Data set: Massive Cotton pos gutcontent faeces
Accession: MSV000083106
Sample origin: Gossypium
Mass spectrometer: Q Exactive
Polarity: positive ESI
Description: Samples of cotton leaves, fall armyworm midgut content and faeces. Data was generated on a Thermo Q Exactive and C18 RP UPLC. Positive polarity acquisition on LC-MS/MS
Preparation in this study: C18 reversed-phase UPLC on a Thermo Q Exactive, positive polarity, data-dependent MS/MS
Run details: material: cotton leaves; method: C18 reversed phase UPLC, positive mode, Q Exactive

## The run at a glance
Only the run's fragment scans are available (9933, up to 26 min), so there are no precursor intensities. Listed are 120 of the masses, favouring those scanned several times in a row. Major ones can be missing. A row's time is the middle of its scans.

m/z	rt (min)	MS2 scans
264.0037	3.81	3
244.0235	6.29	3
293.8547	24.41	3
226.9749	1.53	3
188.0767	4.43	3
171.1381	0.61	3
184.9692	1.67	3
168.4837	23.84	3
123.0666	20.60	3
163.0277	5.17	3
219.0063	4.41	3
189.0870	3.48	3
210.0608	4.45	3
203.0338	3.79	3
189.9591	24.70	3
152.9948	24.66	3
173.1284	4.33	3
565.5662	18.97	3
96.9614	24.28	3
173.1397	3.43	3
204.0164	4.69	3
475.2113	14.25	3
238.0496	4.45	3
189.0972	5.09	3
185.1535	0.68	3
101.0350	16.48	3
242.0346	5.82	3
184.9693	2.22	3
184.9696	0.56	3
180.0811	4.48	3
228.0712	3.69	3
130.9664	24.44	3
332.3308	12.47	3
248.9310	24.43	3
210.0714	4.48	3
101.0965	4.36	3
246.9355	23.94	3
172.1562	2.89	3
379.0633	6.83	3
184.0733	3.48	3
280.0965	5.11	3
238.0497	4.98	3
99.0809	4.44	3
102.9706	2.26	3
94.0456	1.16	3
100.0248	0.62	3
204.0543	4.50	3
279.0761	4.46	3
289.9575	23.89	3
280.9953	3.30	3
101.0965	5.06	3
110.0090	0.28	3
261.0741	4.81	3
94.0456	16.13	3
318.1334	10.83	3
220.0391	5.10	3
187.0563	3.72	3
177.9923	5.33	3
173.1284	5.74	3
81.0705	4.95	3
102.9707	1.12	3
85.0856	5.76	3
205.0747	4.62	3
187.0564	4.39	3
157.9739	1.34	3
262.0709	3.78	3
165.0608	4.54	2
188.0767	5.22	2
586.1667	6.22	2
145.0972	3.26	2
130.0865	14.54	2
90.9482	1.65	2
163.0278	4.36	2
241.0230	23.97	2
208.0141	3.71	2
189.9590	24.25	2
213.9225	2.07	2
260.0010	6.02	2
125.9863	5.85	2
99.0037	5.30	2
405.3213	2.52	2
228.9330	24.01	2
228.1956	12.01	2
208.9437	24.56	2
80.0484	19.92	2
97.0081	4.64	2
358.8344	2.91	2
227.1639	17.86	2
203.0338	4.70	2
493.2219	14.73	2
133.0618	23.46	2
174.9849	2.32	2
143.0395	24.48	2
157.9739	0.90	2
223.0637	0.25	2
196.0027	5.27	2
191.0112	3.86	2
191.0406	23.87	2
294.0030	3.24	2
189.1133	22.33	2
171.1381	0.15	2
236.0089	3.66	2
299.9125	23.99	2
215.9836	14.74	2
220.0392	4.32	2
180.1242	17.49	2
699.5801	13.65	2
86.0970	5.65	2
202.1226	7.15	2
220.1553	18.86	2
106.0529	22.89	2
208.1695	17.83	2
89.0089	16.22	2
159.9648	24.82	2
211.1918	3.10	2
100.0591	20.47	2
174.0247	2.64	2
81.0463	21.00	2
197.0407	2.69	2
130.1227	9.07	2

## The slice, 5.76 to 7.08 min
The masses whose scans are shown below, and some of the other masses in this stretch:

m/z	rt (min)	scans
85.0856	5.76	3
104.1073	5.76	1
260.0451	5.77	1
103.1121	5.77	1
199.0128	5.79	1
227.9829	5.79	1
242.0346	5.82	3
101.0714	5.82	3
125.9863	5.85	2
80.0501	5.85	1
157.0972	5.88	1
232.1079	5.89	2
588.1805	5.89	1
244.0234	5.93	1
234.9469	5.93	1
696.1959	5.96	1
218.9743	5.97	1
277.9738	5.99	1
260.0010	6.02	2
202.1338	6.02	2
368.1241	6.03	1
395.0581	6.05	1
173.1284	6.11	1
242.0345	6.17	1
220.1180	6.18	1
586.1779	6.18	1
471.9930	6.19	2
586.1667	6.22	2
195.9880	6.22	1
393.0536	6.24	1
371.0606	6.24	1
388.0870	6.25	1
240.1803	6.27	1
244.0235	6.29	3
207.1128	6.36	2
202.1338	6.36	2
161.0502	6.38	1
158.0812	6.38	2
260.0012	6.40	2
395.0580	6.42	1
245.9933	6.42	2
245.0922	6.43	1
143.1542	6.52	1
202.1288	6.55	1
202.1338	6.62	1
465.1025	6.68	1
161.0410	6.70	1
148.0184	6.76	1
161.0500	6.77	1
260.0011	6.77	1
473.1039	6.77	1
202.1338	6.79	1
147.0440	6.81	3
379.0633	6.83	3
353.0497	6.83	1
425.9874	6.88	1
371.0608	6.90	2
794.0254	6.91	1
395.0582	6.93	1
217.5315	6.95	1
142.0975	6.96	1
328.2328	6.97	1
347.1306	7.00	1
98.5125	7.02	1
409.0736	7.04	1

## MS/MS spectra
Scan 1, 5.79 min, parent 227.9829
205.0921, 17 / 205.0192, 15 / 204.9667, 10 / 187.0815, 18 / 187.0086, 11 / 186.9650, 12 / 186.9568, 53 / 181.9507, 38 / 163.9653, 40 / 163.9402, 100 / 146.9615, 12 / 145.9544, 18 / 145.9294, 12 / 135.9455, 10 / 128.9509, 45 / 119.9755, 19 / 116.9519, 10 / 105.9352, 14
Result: Likely inorganic or metal-containing ion. Confidence 0.65.

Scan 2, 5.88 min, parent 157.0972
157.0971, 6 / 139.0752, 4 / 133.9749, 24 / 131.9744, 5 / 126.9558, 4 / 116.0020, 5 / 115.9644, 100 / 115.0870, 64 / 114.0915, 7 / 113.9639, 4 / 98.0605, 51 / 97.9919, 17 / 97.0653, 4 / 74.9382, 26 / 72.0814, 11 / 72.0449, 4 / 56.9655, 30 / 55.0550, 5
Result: Ion C7H13N2O2+, likely [M+H]+ of C7H12N2O2; structure open. Some main peaks are unassigned, so the spectrum may be mixed.

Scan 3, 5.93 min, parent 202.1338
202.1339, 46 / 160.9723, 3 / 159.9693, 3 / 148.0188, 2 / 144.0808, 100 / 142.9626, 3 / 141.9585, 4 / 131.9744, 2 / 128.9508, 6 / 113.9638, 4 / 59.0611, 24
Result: Ion formula probably C12H16N3+. This ion alone may not settle the call. Confidence 0.68.
Annotated peaks:
  59.0611 C2H7N2+ (loss of C10H9N)
  144.0808 C10H10N+ (loss of C2H6N2)
  202.1339 C12H16N3+ precursor

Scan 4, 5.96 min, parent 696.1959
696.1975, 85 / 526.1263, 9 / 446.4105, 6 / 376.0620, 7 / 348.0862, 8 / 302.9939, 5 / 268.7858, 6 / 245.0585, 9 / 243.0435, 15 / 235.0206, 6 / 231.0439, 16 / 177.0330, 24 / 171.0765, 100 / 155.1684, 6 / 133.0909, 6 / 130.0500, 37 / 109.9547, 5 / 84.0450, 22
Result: Low-mass fragments fit 171.0765 C7H11N2O3+, 130.0500 C5H8NO3+, 84.0450 C4H6NO+. Commonly read as 84.0450 (glutamate or glutamine fragment), though other structures fit.

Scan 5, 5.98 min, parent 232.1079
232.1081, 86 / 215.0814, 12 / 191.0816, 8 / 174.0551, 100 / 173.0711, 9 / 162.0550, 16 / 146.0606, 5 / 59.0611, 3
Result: Composition C12H14N3O2+; not identified further. Confidence 0.99.
Annotated peaks:
  146.0606 C9H8NO+ (loss of C3H6N2O)
  162.0550 C9H8NO2+ (loss of C3H6N2)
  173.0711 C10H9N2O+ (loss of C2H5NO)
  174.0551 C10H8NO2+ (loss of C2H6N2)
  191.0816 C10H11N2O2+ (loss of C2H3N)
  215.0814 C12H11N2O2+ (loss of NH3)
  232.1081 C12H14N3O2+ precursor

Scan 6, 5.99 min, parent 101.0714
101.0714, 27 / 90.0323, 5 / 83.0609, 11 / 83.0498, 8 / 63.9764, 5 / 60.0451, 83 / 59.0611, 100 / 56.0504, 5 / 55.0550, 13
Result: Composition C4H9N2O+; not identified further. Confidence 0.95.
Annotated peaks:
  56.0504 C3H6N+ (loss of CH3NO)
  59.0611 C2H7N2+ (loss of C2H2O)
  60.0451 C2H6NO+ (loss of C2H3N)
  83.0609 C4H7N2+ (loss of H2O)
  101.0714 C4H9N2O+ precursor

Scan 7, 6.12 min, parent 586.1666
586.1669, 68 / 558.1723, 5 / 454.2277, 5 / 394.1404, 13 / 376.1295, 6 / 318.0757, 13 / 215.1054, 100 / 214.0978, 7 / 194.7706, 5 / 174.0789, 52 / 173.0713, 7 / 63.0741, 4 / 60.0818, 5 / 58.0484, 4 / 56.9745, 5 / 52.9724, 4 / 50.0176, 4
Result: Tentative formulas, best first: C27H28N3O12+, score 0.25.

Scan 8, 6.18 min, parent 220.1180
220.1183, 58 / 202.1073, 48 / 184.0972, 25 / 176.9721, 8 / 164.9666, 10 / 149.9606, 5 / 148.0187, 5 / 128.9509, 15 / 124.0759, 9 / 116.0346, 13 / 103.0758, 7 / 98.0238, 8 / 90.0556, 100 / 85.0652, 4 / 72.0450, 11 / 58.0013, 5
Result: Putatively pantothenic acid (C9H17NO5, [M+H]+): CC(C)(CO)C(O)C(=O)NCCC(=O)O. Belongs to Organic oxygen compounds > Organooxygen compounds.
Annotated peaks:
  72.0450 C3H6NO+ (loss of C6H12O4)
  90.0556 C3H8NO2+ (loss of C6H10O3)
  98.0238 C4H4NO2+
  103.0758 C5H11O2+ (*C(O)C(C)(C)CO)
  116.0346 C4H6NO3+ (*C(=O)NCCC(=O)O)
  124.0759 C7H10NO+
  184.0972 C9H14NO3+ (loss of 2 H2O)
  202.1073 C9H16NO4+ (loss of H2O)
  220.1183 C9H18NO5+ precursor

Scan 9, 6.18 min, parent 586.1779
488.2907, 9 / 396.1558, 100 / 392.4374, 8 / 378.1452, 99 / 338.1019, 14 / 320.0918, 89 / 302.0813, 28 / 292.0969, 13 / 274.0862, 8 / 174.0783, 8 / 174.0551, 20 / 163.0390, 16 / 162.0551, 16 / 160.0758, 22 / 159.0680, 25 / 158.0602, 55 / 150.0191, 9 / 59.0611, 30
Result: Low-mass fragments fit 174.0783 C8H8N5+, 59.0611 C2H7N2+.

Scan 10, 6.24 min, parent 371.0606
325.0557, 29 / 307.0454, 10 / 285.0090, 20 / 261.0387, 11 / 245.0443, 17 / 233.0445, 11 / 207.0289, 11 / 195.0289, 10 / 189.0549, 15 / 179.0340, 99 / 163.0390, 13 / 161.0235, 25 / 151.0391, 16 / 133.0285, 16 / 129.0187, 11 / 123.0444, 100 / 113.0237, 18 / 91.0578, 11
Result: Ion C15H15O11+, likely [M+H]+ of C15H14O11; structure open. Confidence 0.97.
Annotated peaks:
  113.0237 C5H5O3+
  123.0444 C7H7O2+
  129.0187 C5H5O4+
  133.0285 C8H5O2+
  151.0391 C8H7O3+
  161.0235 C9H5O3+
  163.0390 C9H7O3+
  179.0340 C9H7O4+ (loss of C6H8O7)
  189.0549 C11H9O3+ (loss of C4H6O8)
  195.0289 C9H7O5+ (loss of C6H8O6)
  207.0289 C10H7O5+ (loss of C5H8O6)
  233.0445 C12H9O5+ (loss of C3H6O6)
  307.0454 C14H11O8+ (loss of CH2O2 + H2O)
  325.0557 C14H13O9+ (loss of CH2O2)

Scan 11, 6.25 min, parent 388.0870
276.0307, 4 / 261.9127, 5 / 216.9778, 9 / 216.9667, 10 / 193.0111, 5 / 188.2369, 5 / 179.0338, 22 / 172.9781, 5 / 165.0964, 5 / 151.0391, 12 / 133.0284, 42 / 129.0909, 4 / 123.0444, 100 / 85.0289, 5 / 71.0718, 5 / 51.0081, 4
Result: Ion C15H18NO11+, likely [M+NH4]+ of C15H14O11; structure open. This scan alone may not settle the call. Confidence 0.91.
Annotated peaks:
  85.0289 C4H5O2+
  123.0444 C7H7O2+
  129.0909 C7H13O2+
  133.0284 C8H5O2+
  151.0391 C8H7O3+
  179.0338 C9H7O4+

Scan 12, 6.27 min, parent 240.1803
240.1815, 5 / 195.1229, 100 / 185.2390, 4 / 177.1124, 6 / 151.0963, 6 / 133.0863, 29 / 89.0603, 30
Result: Ion C10H26NO5+, likely [M+NH4]+ of C10H22O5; structure open. Confidence 0.96. Class: Organooxygen compounds.
Ranked candidates for C10H22O5 [M+NH4]+:
  3,6,9,12-Tetraoxatetradecan-1-ol, CCOCCOCCOCCOCCO (0.56)
  other (0.44)
Annotated peaks:
  89.0603 C4H9O2+
  151.0963 C6H15O4+ (loss of C4H11NO)
  177.1124 C8H17O4+
  195.1229 C8H19O5+ (loss of C2H7N)
  240.1815 C10H26NO5+ precursor

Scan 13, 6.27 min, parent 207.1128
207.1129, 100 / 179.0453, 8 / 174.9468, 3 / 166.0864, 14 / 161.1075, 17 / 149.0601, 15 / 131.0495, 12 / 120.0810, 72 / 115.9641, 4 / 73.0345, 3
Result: Ion C11H15N2O2+, likely [M+H]+ of C11H14N2O2; structure open. Confidence 0.98. Class: Carboxylic acids and derivatives.
Ranked candidates for C11H14N2O2 [M+H]+:
  CC(=N)NC(Cc1ccccc1)C(=O)O (in silico) (0.20)
  other (0.80)
Annotated peaks:
  120.0810 C8H10N+ (loss of C3H5NO2)
  131.0495 C9H7O+ (loss of C2H8N2O)
  149.0601 C9H9O2+ (loss of C2H6N2)
  161.1075 C10H13N2+ (loss of CH2O2)
  166.0864 C9H12NO2+ (loss of C2H3N)
  207.1129 C11H15N2O2+ precursor

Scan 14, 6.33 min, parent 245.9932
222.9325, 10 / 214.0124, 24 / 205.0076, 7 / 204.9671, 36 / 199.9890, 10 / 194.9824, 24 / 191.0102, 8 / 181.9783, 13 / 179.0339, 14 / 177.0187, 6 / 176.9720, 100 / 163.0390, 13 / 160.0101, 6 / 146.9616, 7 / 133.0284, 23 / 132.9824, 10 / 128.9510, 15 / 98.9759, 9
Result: Likely inorganic or metal-containing ion. Confidence 0.80.

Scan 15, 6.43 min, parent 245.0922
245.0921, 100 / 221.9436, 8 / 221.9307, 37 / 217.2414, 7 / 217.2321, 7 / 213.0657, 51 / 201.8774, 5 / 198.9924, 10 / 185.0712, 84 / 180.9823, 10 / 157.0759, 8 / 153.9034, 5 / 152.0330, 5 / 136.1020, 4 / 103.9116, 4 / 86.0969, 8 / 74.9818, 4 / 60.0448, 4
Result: Ion C13H13N2O3+, likely [M+H]+ of C13H12N2O3; structure open. Confidence 0.93.
Annotated peaks:
  60.0448 C2H6NO+ (loss of C11H7NO2)
  157.0759 C10H9N2+ (loss of C3H4O3)
  185.0712 C11H9N2O+ (loss of C2H4O2)
  213.0657 C12H9N2O2+ (loss of CH4O)
  245.0921 C13H13N2O3+ precursor

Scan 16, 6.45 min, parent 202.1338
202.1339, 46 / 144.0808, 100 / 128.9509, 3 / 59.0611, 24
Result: Composition C12H16N3+; not identified further. Confidence 1.00. Class: Indoles and derivatives.
Annotated peaks:
  59.0611 C2H7N2+ (loss of C10H9N)
  144.0808 C10H10N+ (loss of C2H6N2)
  202.1339 C12H16N3+ precursor

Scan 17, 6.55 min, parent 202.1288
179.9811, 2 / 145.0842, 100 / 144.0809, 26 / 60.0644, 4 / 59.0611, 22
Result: Low-mass fragments fit 59.0611 C2H7N2+.

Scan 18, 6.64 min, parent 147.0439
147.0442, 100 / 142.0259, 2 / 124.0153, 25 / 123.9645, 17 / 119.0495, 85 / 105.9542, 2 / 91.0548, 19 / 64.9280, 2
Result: Composition C9H7O2+; not identified further. Confidence 1.00.
Annotated peaks:
  91.0548 C7H7+ (loss of C2O2)
  119.0495 C8H7O+ (loss of CO)
  147.0442 C9H7O2+ precursor

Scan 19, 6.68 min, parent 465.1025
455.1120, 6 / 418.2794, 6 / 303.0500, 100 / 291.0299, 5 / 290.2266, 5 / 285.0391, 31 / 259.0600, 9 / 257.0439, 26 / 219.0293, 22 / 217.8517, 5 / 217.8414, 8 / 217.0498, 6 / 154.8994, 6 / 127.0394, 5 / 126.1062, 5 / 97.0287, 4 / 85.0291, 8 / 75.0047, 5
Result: Composition C21H21O12+; not identified further.

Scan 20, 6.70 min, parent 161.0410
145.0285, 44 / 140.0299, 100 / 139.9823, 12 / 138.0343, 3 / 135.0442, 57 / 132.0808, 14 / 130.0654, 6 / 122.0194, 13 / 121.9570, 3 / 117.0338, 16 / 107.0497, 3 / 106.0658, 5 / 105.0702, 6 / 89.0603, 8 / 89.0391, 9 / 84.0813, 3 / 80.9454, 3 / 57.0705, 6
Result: Low-mass fragments fit 89.0603 C4H9O2+, 89.0391 C7H5+.

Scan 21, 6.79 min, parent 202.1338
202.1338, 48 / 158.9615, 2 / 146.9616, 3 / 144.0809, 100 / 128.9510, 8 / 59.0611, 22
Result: Composition C12H16N3+; not identified further. Confidence 1.00. Class: Indoles and derivatives.
Annotated peaks:
  59.0611 C2H7N2+ (loss of C10H9N)
  144.0809 C10H10N+ (loss of C2H6N2)
  202.1338 C12H16N3+ precursor

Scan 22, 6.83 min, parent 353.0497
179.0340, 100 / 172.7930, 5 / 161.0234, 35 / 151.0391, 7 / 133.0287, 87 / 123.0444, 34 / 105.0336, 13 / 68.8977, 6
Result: Ion C15H13O10+, likely [M+H]+ of C15H12O10; structure open. Confidence 0.86. Class: Coumarins and derivatives.
Annotated peaks:
  105.0336 C7H5O+
  123.0444 C7H7O2+
  133.0287 C8H5O2+
  151.0391 C8H7O3+
  161.0234 C9H5O3+ (loss of C6H8O7)
  179.0340 C9H7O4+ (loss of C6H6O6)

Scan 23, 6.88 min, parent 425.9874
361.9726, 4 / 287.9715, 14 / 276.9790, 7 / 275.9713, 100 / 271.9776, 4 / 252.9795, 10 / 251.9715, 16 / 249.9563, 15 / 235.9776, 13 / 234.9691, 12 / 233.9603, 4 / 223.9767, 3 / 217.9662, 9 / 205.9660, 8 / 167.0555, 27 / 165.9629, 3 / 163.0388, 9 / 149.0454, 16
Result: Likely inorganic or metal-containing ion. Confidence 0.80.

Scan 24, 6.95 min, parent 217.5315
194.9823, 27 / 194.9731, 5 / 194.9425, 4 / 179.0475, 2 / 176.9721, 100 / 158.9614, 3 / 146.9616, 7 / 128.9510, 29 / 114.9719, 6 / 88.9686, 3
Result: Likely inorganic or metal-containing ion. Confidence 0.65.

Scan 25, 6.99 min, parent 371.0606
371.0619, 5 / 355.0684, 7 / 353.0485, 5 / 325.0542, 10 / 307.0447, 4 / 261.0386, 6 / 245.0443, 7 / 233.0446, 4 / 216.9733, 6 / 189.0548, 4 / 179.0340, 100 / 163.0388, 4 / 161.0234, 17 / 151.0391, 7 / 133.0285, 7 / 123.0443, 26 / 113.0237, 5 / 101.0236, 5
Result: Ion C15H15O11+, likely [M+H]+ of C15H14O11; structure open. Confidence 0.95.
Annotated peaks:
  101.0236 C4H5O3+
  113.0237 C5H5O3+
  123.0443 C7H7O2+
  133.0285 C8H5O2+
  151.0391 C8H7O3+
  161.0234 C9H5O3+
  179.0340 C9H7O4+ (loss of C6H8O7)
  189.0548 C11H9O3+ (loss of C4H6O8)
  371.0619 C15H15O11+ precursor

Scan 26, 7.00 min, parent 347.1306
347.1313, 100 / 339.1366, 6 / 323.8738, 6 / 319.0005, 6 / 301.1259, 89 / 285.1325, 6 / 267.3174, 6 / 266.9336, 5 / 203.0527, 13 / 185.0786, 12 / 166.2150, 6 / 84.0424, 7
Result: Ion C13H24NaO9+, likely [M+Na]+ of C13H24O9; structure open. Confidence 0.95.
Ranked candidates for C13H24O9 [M+Na]+:
  O=C(O)C(O)CCCCCOC1OC(CO)C(O)C(O)C1O (in silico) (0.11)
  other (0.89)
Annotated peaks:
  185.0786 C7H14NaO4+ (loss of C6H10O5)
  203.0527 C6H12NaO6+ (loss of C7H12O3)
  285.1325 C12H22NaO6+ (loss of CH2O3)
  301.1259 C12H22NaO7+ (loss of CH2O2)
  347.1313 C13H24NaO9+ precursor

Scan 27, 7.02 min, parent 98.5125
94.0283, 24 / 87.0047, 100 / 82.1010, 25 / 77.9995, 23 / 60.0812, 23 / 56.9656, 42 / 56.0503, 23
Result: Unknown.

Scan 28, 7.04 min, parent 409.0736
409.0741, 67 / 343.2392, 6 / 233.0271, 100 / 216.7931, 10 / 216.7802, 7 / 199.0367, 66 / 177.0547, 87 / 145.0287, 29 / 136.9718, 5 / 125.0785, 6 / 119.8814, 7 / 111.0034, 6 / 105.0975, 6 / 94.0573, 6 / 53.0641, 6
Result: O-Feruloylgalactaric acid, COc1cc(C=CC(=O)OC(C(=O)O)C(O)C(O)C(O)C(=O)O)ccc1O or a close isomer (C16H18O11, [M+Na]+). Confidence 0.95. Class: Organooxygen compounds.
Ranked candidates for C16H18O11 [M+Na]+:
  O-Feruloylgalactaric acid, COc1cc(C=CC(=O)OC(C(=O)O)C(O)C(O)C(O)C(=O)O)ccc1O (0.41)
  other (0.59)
Annotated peaks:
  145.0287 C9H5O2+
  177.0547 C10H9O3+
  199.0367 C10H8NaO3+
  233.0271 C6H10NaO8+ (loss of C10H8O3)
  409.0741 C16H18NaO11+ precursor

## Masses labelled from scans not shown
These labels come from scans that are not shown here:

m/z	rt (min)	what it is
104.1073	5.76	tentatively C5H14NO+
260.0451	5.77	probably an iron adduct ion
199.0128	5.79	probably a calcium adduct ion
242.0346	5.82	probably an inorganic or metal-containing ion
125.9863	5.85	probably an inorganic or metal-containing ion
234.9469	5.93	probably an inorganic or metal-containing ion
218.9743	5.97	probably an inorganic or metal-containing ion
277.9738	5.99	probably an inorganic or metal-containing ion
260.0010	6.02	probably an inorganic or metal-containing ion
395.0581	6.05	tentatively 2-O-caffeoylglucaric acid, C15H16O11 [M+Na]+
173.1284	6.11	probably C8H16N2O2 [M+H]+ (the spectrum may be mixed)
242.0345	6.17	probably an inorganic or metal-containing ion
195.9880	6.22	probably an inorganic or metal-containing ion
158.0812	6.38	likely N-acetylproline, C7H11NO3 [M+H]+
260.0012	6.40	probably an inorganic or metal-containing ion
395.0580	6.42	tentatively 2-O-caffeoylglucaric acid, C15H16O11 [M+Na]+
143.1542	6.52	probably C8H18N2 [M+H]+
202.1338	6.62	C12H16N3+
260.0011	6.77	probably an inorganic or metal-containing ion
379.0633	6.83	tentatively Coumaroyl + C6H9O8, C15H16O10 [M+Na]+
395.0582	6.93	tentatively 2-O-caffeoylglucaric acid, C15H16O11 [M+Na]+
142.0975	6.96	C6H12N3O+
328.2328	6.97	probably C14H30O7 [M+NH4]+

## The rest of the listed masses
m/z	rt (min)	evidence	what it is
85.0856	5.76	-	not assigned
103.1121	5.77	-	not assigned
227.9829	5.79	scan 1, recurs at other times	probably an inorganic or metal-containing ion (perhaps background, or a peak's tail)
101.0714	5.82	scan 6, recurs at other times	C4H9N2O+ (perhaps background, or a peak's tail)
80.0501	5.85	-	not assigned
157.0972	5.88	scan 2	probably C7H12N2O2 [M+H]+ (the spectrum may be mixed)
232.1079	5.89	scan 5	C12H14N3O2+
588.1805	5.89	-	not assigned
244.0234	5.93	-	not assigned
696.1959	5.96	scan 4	not assigned
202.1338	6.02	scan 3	tentatively C12H16N3+
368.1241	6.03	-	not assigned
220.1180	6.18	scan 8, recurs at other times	putatively pantothenic acid, C9H17NO5 [M+H]+ (perhaps background, or a peak's tail)
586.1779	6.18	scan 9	not assigned
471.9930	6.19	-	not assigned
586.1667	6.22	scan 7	not assigned
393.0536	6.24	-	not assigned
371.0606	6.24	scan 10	probably C15H14O11 [M+H]+
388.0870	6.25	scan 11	probably C15H14O11 [M+NH4]+
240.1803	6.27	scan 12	probably C10H22O5 [M+NH4]+
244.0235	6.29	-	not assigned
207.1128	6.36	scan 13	probably C11H14N2O2 [M+H]+
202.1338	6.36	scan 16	C12H16N3+
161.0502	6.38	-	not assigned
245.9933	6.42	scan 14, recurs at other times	probably an inorganic or metal-containing ion (perhaps background, or a peak's tail)
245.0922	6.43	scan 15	probably C13H12N2O3 [M+H]+
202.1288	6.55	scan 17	not assigned
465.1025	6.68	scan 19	probably C21H21O12+
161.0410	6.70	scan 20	not assigned
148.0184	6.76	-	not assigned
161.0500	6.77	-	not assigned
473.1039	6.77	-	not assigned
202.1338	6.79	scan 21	C12H16N3+
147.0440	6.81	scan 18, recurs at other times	C9H7O2+ (perhaps background, or a peak's tail)
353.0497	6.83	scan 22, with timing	probably [M+H-H2O]+ of the molecule that gives 371.0608 (C15H14O11)
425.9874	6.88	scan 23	probably an inorganic or metal-containing ion
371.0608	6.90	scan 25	probably C15H14O11 [M+H]+
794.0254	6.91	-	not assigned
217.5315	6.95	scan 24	probably an inorganic or metal-containing ion
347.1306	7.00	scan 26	probably C13H24O9 [M+Na]+
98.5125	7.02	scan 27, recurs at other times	not assigned (perhaps background, or a peak's tail)
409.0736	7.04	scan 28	O-Feruloylgalactaric acid or an isomer, C16H18O11 [M+Na]+

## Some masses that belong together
- At 6.90 min, 2 masses probably come from one molecule, C15H14O11: 371.0608 [M+H]+ and 353.0497 [M+H-H2O]+.